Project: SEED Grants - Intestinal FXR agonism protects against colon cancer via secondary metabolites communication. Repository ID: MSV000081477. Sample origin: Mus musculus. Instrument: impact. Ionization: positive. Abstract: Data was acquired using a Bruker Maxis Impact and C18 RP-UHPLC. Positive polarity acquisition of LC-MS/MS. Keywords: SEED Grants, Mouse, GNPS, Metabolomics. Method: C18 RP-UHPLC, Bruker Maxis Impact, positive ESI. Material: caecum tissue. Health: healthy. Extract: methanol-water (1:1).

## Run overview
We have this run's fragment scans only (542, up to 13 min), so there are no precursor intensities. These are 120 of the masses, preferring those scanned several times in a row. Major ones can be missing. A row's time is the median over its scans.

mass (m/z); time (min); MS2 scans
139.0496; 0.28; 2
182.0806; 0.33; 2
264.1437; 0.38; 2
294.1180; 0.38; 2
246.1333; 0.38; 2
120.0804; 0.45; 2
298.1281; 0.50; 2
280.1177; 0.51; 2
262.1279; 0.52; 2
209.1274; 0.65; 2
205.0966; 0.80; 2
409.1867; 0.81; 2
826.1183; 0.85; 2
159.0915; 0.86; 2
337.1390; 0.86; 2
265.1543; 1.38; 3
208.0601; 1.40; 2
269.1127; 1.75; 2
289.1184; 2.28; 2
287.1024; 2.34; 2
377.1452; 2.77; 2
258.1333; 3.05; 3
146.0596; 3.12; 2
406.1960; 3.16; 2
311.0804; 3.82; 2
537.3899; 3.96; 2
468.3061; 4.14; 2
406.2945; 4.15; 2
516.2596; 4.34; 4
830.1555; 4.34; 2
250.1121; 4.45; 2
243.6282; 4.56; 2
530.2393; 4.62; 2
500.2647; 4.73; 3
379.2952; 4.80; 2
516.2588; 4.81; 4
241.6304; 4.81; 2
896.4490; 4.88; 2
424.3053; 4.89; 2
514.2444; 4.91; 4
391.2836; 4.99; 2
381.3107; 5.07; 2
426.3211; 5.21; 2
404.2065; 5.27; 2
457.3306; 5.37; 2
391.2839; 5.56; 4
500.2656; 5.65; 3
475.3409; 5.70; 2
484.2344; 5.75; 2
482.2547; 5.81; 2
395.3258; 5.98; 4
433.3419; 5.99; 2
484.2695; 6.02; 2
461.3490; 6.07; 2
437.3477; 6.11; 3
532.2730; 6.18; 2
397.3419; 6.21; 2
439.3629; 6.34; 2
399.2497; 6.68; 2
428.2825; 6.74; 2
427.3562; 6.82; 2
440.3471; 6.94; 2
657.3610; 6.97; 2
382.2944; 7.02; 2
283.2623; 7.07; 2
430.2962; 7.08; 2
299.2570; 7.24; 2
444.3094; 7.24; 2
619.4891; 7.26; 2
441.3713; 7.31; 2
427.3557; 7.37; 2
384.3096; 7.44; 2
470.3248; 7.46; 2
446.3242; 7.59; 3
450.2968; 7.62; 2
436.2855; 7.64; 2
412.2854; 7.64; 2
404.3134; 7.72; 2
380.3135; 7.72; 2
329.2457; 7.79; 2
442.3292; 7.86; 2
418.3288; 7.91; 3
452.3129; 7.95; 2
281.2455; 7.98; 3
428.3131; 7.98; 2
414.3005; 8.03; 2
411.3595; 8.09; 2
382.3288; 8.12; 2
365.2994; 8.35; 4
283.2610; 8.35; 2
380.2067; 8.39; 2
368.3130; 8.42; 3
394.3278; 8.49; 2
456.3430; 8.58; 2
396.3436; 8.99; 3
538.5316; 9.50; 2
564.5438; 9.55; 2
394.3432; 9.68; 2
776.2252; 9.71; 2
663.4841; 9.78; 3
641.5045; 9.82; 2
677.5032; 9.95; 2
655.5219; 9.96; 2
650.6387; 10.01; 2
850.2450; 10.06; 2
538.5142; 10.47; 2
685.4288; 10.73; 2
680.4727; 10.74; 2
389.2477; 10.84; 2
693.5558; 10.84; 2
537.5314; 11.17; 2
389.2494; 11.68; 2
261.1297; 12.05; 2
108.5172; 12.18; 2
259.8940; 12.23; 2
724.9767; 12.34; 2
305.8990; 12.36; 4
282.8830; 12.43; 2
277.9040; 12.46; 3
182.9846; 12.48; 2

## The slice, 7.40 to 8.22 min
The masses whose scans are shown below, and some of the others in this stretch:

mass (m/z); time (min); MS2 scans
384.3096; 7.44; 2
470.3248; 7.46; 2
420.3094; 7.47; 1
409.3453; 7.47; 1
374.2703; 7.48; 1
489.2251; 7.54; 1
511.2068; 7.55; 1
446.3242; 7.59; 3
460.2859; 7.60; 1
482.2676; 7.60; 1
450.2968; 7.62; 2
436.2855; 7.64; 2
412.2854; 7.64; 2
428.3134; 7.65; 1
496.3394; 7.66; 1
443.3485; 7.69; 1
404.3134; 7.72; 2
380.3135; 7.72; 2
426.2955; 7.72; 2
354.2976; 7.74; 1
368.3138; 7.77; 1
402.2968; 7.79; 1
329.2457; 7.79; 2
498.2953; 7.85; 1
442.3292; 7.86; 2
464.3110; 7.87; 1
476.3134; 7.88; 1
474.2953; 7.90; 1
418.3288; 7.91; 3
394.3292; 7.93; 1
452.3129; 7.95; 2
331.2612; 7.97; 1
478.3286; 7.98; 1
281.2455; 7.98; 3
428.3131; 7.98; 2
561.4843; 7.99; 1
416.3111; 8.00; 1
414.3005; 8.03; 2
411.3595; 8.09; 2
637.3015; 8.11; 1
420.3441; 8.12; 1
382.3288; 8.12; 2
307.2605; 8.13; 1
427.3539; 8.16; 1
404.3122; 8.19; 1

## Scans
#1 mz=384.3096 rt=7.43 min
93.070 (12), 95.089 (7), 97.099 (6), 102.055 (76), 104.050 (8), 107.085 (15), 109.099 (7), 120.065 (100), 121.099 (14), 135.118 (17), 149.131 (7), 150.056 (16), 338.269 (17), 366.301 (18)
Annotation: Level 3: C22H41NO4 | [M+H]+ | FA 18:1 amide of threonine or isomer. The chain is known only by its carbons and double bonds. (N-acyl amide).
Peak formulas, by exact mass: 93.070 C7H9+; 102.055 C4H8NO2+; 107.085 C8H11+; 120.065 C4H10NO3+; 149.131 C11H17+; 366.301 C22H40NO3+ loss of H2O

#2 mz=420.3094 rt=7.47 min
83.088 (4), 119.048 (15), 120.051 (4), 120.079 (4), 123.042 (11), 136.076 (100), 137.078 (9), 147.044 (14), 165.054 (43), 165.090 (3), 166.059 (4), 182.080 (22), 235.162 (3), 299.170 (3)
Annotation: [M+H]+ of C25H41NO4. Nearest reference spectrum Tyr-C16:0, CCCCCCCCCCCCCCCC(=O)NC(Cc1ccc(O)cc1)C(=O)O; the fit is partial, so an isomer is as likely. Chain, branch and double-bond positions are not determined. Belongs to Carboxylic acids and derivatives.
Peak formulas, by exact mass: 119.048 C8H7O+; 136.076 C8H10NO+; 147.044 C9H7O2+; 165.054 C9H9O3+; 182.080 C9H12NO3+

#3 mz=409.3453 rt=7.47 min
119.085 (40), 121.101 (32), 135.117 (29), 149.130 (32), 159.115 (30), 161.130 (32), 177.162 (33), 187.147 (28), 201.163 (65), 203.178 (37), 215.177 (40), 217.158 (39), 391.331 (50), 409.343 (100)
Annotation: Ion formula C29H45O+; adduct and structure open.
Peak formulas, by exact mass: 119.085 C9H11+; 121.101 C9H13+; 135.117 C10H15+; 159.115 C12H15+; 177.162 C13H21+; 187.147 C14H19+; 201.163 C15H21+; 203.178 C15H23+; 215.177 C16H23+; 217.158 C15H21O+; 391.331 C29H43+ loss of H2O; 409.343 precursor

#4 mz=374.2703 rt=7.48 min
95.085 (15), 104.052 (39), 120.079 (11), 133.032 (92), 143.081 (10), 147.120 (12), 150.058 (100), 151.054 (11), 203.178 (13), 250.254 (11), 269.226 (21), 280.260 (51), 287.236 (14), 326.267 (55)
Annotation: C20H40NO3S+; most likely C20H39NO3S as [M+H]+. No structure assigned.
Peak formulas, by exact mass: 95.085 C7H11+; 104.052 C4H10NS+; 133.032 C5H9O2S+; 147.120 C8H19S+; 150.058 C5H12NO2S+; 203.178 C15H23+; 269.226 C20H29+; 280.260 C18H34NO+ loss of C2H6O2S; 287.236 C20H31O+; 326.267 C19H36NO3+ loss of CH4S
Structure candidates for C20H39NO3S [M+H]+, most likely first: 4-methylsulfanyl-2-(pentadecanoylamino)butanoic acid, CCCCCCCCCCCCCCC(=O)NC(CCSC)C(=O)O (in silico) 0.16; 2-(hexadecanoylamino)-4-sulfanylbutanoic acid, CCCCCCCCCCCCCCCC(=O)NC(CCS)C(=O)O 0.05; something else 0.79

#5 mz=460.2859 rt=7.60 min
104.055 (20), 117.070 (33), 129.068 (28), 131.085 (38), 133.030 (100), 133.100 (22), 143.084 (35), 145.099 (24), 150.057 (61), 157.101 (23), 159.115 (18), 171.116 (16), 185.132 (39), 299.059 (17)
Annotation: [M+H]+ of C27H41NO3S. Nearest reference: FA 22:6 amide of methionine; the fit is partial. Double-bond position and branching are not determined.
Peak formulas, by exact mass: 117.070 C9H9+; 129.068 C10H9+; 131.085 C10H11+; 133.030 C5H9O2S+; 133.100 C10H13+; 143.084 C11H11+; 150.057 C5H12NO2S+; 157.101 C12H13+; 159.115 C12H15+; 171.116 C13H15+; 185.132 C14H17+

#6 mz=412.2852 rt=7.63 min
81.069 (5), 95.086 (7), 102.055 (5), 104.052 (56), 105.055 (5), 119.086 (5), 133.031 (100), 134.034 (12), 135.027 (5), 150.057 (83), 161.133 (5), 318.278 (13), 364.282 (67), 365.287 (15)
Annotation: A weak lead: FA 18:2 amide of methionine, C23H41NO3S, [M+H]+.
Peak formulas, by exact mass: 81.069 C6H9+; 95.086 C7H11+; 102.055 C4H8NO2+; 104.052 C4H10NS+; 119.086 C9H11+; 133.031 C5H9O2S+; 135.027 C8H7S+; 150.057 C5H12NO2S+; 161.133 C12H17+; 318.278 C21H36NO+ loss of C2H6O2S; 364.282 C22H38NO3+ loss of CH4S

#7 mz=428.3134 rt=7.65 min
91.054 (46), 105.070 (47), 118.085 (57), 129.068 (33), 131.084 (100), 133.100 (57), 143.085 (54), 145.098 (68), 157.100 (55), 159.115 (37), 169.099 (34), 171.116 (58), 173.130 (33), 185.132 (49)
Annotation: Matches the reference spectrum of FA 22:6 amide of valine: C27H41NO3, ion [M+H]+.
Peak formulas, by exact mass: 91.054 C7H7+; 105.070 C8H9+; 118.085 C5H12NO2+; 131.084 C10H11+; 133.100 C10H13+; 143.085 C11H11+; 157.100 C12H13+; 171.116 C13H15+; 185.132 C14H17+

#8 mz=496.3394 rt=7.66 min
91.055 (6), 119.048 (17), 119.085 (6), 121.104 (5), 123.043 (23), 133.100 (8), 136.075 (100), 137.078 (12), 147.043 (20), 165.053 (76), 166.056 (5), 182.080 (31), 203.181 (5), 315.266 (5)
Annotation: C31H46NO4+; most likely C31H45NO4 as [M+H]+. No structure assigned. Class: Carboxylic acids and derivatives.
Peak formulas, by exact mass: 91.055 C7H7+; 119.048 C8H7O+; 119.085 C9H11+; 123.043 C7H7O2+; 133.100 C10H13+; 136.075 C8H10NO+; 147.043 C9H7O2+; 165.053 C9H9O3+; 182.080 C9H12NO3+; 315.266 C22H35O+

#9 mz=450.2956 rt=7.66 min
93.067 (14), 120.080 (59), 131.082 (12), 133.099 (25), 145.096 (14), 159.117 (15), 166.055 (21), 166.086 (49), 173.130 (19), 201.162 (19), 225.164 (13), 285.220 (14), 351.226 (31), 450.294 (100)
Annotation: Elutes with scan 7, and the two masses fit one molecule, C27H41NO3, as [M+H]+ there and [M+Na]+ here. Likely the lipid FA 22:6 amide of valine (C27H41NO3, [M+Na]+). Another ion of the same compound would help confirm this.
Peak formulas, by exact mass: 120.080 C8H10N+; 159.117 C12H15+; 166.086 C9H12NO2+; 201.162 C15H21+; 225.164 C17H21+; 351.226 C22H32NaO2+ loss of C5H9NO; 450.294 precursor

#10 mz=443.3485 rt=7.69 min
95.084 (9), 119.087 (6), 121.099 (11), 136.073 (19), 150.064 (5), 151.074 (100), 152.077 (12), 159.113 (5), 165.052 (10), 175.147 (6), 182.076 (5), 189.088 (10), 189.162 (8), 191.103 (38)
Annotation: Ion formula probably C29H47O3+. A better scan would help confirm this.
Peak formulas, by exact mass: 151.074 C9H11O2+; 175.147 C13H19+; 189.162 C14H21+

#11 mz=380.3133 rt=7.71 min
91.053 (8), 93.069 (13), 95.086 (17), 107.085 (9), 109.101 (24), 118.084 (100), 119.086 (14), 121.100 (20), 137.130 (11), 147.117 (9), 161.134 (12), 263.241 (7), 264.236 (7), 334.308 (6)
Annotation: Ion formula C23H42NO3+; adduct and structure open. Much of the strong signal is not assigned to this ion.

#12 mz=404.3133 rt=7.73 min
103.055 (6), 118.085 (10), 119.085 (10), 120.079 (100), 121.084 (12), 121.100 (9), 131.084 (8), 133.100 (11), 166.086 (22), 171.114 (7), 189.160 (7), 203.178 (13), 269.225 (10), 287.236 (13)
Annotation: [M+H]+ of C25H41NO3; a weak lead is Phe-C16:0, CCCCCCCCCCCCCCCC(=O)NC(Cc1ccccc1)C(=O)O or something close to it. A better scan would help confirm this.
Peak formulas, by exact mass: 118.085 C5H12NO2+; 119.085 C9H11+; 120.079 C8H10N+; 121.100 C9H13+; 131.084 C10H11+; 133.100 C10H13+; 166.086 C9H12NO2+; 203.178 C15H23+; 269.225 C20H29+; 287.236 C20H31O+
Structure candidates for C25H41NO3 [M+H]+, most likely first: Phe-C16:0, CCCCCCCCCCCCCCCC(=O)NC(Cc1ccccc1)C(=O)O 0.38; something else 0.62

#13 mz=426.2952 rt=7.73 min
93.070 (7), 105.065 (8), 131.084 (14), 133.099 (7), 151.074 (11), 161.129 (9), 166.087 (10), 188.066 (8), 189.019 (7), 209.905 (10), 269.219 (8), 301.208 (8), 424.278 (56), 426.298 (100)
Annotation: Elutes with scan 12, and together they fit one molecule, C25H41NO3, as [M+H]+ there and [M+Na]+ here. So this ion is probably C25H41NNaO3+.

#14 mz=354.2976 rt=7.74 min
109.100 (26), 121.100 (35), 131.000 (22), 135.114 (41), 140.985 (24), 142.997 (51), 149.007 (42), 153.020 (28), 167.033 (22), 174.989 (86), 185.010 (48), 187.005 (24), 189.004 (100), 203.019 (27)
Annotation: Ion formula probably C21H40NO3+. A better scan would help confirm this. Much of the strong signal is not assigned to this ion.

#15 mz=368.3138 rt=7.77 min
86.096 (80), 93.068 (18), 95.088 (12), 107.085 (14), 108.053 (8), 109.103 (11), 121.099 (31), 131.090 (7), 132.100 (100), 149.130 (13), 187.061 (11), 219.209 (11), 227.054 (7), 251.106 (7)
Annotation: C22H42NO3+; most likely C22H41NO3 as [M+H]+. No structure assigned. Class: Carboxylic acids and derivatives.
Peak formulas, by exact mass: 86.096 C5H12N+; 93.068 C7H9+; 107.085 C8H11+; 121.099 C9H13+; 132.100 C6H14NO2+; 219.209 C16H27+

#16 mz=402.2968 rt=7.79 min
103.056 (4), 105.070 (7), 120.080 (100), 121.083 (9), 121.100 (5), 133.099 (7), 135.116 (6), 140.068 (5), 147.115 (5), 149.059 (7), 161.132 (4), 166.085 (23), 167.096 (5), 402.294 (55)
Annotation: A weak lead: FA 18:2 amide of valine, C23H41NO3, [M+Na]+. Another ion of the same compound would help confirm this.
Peak formulas, by exact mass: 105.070 C8H9+; 120.080 C8H10N+; 121.100 C9H13+; 135.116 C10H15+; 140.068 C5H11NNaO2+; 149.059 C9H9O2+; 161.132 C12H17+; 166.085 C9H12NO2+; 402.294 precursor

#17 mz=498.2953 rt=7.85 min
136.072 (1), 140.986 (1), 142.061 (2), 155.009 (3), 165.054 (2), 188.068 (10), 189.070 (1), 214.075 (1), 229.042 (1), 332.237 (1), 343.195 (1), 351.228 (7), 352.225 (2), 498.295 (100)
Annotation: A weak lead: FA 22:6 amide of phenylalanine, C31H41NO3, [M+Na]+. Another ion of the same compound would help confirm this.
Peak formulas, by exact mass: 136.072 C6H11NNaO+; 142.061 C8H9NNa+; 165.054 C9H9O3+; 332.237 C24H30N+; 498.295 precursor

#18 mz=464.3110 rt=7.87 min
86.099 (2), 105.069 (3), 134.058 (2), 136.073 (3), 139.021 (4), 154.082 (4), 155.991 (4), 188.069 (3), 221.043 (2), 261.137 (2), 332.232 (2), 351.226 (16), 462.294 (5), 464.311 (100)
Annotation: Ion formula C28H43NNaO3+; adduct and structure open. Another ion of the same compound would help confirm this.

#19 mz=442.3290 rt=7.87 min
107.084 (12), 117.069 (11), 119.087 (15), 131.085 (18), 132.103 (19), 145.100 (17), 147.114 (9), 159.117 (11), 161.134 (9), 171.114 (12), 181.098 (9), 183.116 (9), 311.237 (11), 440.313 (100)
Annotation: Ion formula C28H44NO3+; adduct and structure open.

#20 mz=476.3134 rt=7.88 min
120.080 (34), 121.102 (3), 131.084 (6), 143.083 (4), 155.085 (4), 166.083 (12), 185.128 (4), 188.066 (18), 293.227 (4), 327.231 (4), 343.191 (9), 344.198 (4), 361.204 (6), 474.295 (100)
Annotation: Appears at about the same time as scan 17, and the two masses fit one molecule, C31H41NO3, as [M+Na]+ there and [M+H]+ here. So this ion is probably C31H42NO3+.

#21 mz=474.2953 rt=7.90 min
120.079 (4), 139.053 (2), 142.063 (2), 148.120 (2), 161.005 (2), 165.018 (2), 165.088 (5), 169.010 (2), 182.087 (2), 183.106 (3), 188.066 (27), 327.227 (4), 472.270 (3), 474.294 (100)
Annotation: Ion formula probably C29H41NNaO3+. Another ion of the same compound would help confirm this.
Peak formulas, by exact mass: 139.053 C11H7+; 165.088 C8H14NaO2+; 188.066 C9H11NNaO2+; 327.227 C20H32NaO2+; 474.294 precursor

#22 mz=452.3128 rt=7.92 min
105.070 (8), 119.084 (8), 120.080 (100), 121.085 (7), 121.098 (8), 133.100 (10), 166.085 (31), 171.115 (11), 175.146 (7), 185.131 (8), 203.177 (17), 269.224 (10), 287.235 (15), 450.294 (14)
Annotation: C29H42NO3+; most likely C29H41NO3 as [M+H]+. No structure assigned. Class: Carboxylic acids and derivatives.
Peak formulas, by exact mass: 105.070 C8H9+; 119.084 C9H11+; 120.080 C8H10N+; 133.100 C10H13+; 166.085 C9H12NO2+; 175.146 C13H19+; 185.131 C14H17+; 203.177 C15H23+; 269.224 C20H29+; 287.235 C20H31O+

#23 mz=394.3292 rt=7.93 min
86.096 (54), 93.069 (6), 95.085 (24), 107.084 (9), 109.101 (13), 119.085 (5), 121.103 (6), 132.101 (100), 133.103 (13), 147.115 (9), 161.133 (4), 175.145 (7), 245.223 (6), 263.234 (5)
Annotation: [M+H]+ of FA 18:2 amide of leucine, C24H43NO3; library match, given at the level the spectrum supports. The chain is known only by its carbons and double bonds.
Peak formulas, by exact mass: 86.096 C5H12N+; 93.069 C7H9+; 95.085 C7H11+; 107.084 C8H11+; 109.101 C8H13+; 119.085 C9H11+; 132.101 C6H14NO2+; 147.115 C11H15+

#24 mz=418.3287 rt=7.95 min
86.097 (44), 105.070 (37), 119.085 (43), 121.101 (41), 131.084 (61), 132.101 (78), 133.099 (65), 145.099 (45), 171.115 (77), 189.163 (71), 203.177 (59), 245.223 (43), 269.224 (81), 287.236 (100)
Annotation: Ion formula probably C26H44NO3+. A better scan would help confirm this.
Peak formulas, by exact mass: 86.097 C5H12N+; 105.070 C8H9+; 119.085 C9H11+; 121.101 C9H13+; 131.084 C10H11+; 132.101 C6H14NO2+; 171.115 C13H15+; 189.163 C14H21+; 269.224 C20H29+; 287.236 C20H31O+

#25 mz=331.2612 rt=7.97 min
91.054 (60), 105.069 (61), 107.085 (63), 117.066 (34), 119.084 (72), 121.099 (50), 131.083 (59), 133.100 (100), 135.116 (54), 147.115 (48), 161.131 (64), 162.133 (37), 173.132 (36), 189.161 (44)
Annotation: Ion formula C22H35O2+; adduct and structure open. A better scan would help confirm this.
Peak formulas, by exact mass: 91.054 C7H7+; 105.069 C8H9+; 107.085 C8H11+; 133.100 C10H13+; 135.116 C10H15+; 147.115 C11H15+; 161.131 C12H17+; 173.132 C13H17+

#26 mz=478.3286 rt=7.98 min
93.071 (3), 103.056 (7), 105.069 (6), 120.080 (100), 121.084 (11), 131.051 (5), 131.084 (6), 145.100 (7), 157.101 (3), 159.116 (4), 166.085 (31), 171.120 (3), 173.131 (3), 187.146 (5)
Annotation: FA 22:5 amide of phenylalanine, C31H43NO3, [M+H]+ (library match). Class: N-acyl amide.
Peak formulas, by exact mass: 93.071 C7H9+; 105.069 C8H9+; 120.080 C8H10N+; 131.084 C10H11+; 145.100 C11H13+; 157.101 C12H13+; 159.116 C12H15+; 166.085 C9H12NO2+; 173.131 C13H17+

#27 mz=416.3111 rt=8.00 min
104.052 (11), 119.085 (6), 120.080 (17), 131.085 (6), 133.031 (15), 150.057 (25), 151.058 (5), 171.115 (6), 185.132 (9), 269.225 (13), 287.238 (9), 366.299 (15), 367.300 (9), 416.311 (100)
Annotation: Appears at about the same time as scan 23, and together they fit one molecule, C24H43NO3, as [M+H]+ there and [M+Na]+ here. Without that clue: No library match. Formula: undetermined. By mass alone: 131.085 C10H11+, 120.080 C8H10N+, 119.085 C9H11+.

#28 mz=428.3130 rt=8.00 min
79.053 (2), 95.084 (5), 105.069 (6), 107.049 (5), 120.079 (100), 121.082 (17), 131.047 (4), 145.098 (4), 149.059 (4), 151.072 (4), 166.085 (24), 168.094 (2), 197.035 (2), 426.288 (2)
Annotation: C27H42NO3+; most likely C27H41NO3 as [M+H]+. No structure assigned. Class: Carboxylic acids and derivatives.
Peak formulas, by exact mass: 95.084 C7H11+; 105.069 C8H9+; 107.049 C7H7O+; 120.079 C8H10N+; 149.059 C9H9O2+; 166.085 C9H12NO2+

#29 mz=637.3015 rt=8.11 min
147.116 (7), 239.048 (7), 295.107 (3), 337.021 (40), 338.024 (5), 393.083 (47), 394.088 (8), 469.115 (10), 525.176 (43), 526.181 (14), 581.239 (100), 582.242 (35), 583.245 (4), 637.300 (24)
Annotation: Ion formula probably C33H51O8P2+.
Peak formulas, by exact mass: 147.116 C11H15+; 393.083 C15H23O8P2+; 469.115 C21H27O8P2+; 525.176 C25H35O8P2+; 581.239 C29H43O8P2+ loss of C4H8; 637.300 precursor
Structure candidates for C33H50O8P2 [M+H]+, most likely first: CC(C)(C)c1ccc(OP2(=O)OCC3(CO2)COP(=O)(Oc2ccc(C(C)(C)C)cc2C(C)(C)C)OC3)c(C(C)(C)C)c1 0.47; something else 0.53

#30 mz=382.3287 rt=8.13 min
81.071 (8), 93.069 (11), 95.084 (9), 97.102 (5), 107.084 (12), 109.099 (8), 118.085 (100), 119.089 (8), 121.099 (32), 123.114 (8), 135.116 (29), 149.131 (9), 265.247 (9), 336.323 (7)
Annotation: A weak lead: FA 18:1 amide of norvaline, C23H43NO3, [M+H]+.
Peak formulas, by exact mass: 81.071 C6H9+; 93.069 C7H9+; 95.084 C7H11+; 107.084 C8H11+; 118.085 C5H12NO2+; 135.116 C10H15+; 149.131 C11H17+; 336.323 C22H42NO+ loss of CH2O2

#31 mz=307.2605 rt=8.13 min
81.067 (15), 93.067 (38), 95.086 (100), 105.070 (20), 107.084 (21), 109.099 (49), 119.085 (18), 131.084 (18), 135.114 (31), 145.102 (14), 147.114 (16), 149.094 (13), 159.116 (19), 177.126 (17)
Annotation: Ion formula C20H35O2+; adduct and structure open.

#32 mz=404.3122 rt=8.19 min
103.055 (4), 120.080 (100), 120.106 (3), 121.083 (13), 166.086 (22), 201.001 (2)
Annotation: Comes out with scan 30, and the two masses fit one molecule, C23H43NO3, as [M+H]+ there and [M+Na]+ here. Going by this scan only: [M+H]+ of C25H41NO3; probably Phe-C16:0, CCCCCCCCCCCCCCCC(=O)NC(Cc1ccccc1)C(=O)O or a near isomer. A better scan would help confirm this.
Peak formulas, by exact mass: 120.080 C8H10N+; 166.086 C9H12NO2+
Structure candidates for C25H41NO3 [M+H]+, most likely first: Phe-C16:0, CCCCCCCCCCCCCCCC(=O)NC(Cc1ccccc1)C(=O)O 0.42; something else 0.58

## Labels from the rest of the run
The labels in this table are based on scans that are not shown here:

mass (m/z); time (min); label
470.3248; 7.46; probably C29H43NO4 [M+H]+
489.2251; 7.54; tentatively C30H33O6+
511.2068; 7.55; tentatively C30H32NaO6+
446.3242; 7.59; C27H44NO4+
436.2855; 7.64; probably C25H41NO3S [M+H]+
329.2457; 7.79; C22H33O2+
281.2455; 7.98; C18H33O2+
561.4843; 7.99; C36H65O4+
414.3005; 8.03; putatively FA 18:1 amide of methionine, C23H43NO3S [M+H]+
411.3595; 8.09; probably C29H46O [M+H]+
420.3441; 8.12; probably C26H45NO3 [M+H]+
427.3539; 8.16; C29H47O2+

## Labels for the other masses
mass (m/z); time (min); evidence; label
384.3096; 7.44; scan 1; tentatively FA 18:1 amide of threonine or an isomer, C22H41NO4 [M+H]+
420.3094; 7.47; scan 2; tentatively Tyr-C16:0 or an isomer, C25H41NO4 [M+H]+
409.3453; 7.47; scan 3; C29H45O+
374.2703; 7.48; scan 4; probably C20H39NO3S [M+H]+
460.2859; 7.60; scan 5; tentatively FA 22:6 amide of methionine or an isomer, C27H41NO3S [M+H]+
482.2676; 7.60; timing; probably [M+Na]+ of the molecule that gives 460.2859 (tentatively FA 22:6 amide of methionine or an isomer)
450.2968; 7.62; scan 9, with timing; probably [M+Na]+ of the molecule that gives 428.3134 (putatively FA 22:6 amide of valine)
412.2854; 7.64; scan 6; tentatively FA 18:2 amide of methionine, C23H41NO3S [M+H]+
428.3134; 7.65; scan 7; putatively FA 22:6 amide of valine, C27H41NO3 [M+H]+
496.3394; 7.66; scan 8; probably C31H45NO4 [M+H]+
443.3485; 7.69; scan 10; tentatively C29H47O3+
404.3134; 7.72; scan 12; tentatively Phe-C16:0 or an isomer, C25H41NO3 [M+H]+
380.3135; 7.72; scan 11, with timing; probably [M+H]+ of the molecule that gives 402.2968 (tentatively FA 18:2 amide of valine)
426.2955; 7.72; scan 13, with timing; probably [M+Na]+ of the molecule that gives 404.3134 (tentatively Phe-C16:0 or an isomer)
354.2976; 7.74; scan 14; tentatively C21H40NO3+ (the spectrum may be mixed)
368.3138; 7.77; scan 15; probably C22H41NO3 [M+H]+
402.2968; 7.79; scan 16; tentatively FA 18:2 amide of valine, C23H41NO3 [M+Na]+
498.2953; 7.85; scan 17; tentatively FA 22:6 amide of phenylalanine, C31H41NO3 [M+Na]+
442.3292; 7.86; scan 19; probably C28H44NO3+
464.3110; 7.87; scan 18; probably C28H43NNaO3+
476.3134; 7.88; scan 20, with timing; probably [M+H]+ of the molecule that gives 498.2953 (tentatively FA 22:6 amide of phenylalanine)
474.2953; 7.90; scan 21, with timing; probably [M+Na]+ of the molecule that gives 452.3129 (C29H41NO3)
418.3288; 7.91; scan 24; tentatively C26H44NO3+
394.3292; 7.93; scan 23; putatively FA 18:2 amide of leucine, C24H43NO3 [M+H]+
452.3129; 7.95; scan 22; probably C29H41NO3 [M+H]+
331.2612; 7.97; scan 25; probably C22H35O2+
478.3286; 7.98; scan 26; putatively FA 22:5 amide of phenylalanine, C31H43NO3 [M+H]+
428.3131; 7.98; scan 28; probably C27H41NO3 [M+H]+
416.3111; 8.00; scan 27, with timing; probably [M+Na]+ of the molecule that gives 394.3292 (putatively FA 18:2 amide of leucine)
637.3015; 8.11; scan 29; tentatively C33H51O8P2+
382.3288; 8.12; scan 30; tentatively FA 18:1 amide of norvaline, C23H43NO3 [M+H]+
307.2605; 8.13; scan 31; probably C20H35O2+
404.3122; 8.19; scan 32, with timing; likely Phe-C16:0 or an isomer, C25H41NO3 [M+H]+, though it may just be [M+Na]+ of the molecule that gives 382.3288 (tentatively FA 18:1 amide of norvaline)

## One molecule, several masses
- At 7.60 min, 2 masses probably come from one molecule, tentatively FA 22:6 amide of methionine or an isomer (C27H41NO3S): 460.2859 [M+H]+ and 482.2676 [M+Na]+.
- At 7.65 min, 2 masses probably come from one molecule, putatively FA 22:6 amide of valine (C27H41NO3): 428.3134 [M+H]+ and 450.2968 [M+Na]+.
- At 7.72 min, 2 masses probably come from one molecule, tentatively Phe-C16:0 or an isomer (C25H41NO3): 404.3134 [M+H]+ and 426.2955 [M+Na]+.
- At 7.79 min, 2 masses probably come from one molecule, tentatively FA 18:2 amide of valine (C23H41NO3): 402.2968 [M+Na]+ and 380.3135 [M+H]+.
- At 7.85 min, 2 masses probably come from one molecule, tentatively FA 22:6 amide of phenylalanine (C31H41NO3): 498.2953 [M+Na]+ and 476.3134 [M+H]+.
- At 7.93 min, 2 masses probably come from one molecule, putatively FA 18:2 amide of leucine (C24H43NO3): 394.3292 [M+H]+ and 416.3111 [M+Na]+.
- At 7.95 min, 2 masses probably come from one molecule, C29H41NO3: 452.3129 [M+H]+ and 474.2953 [M+Na]+.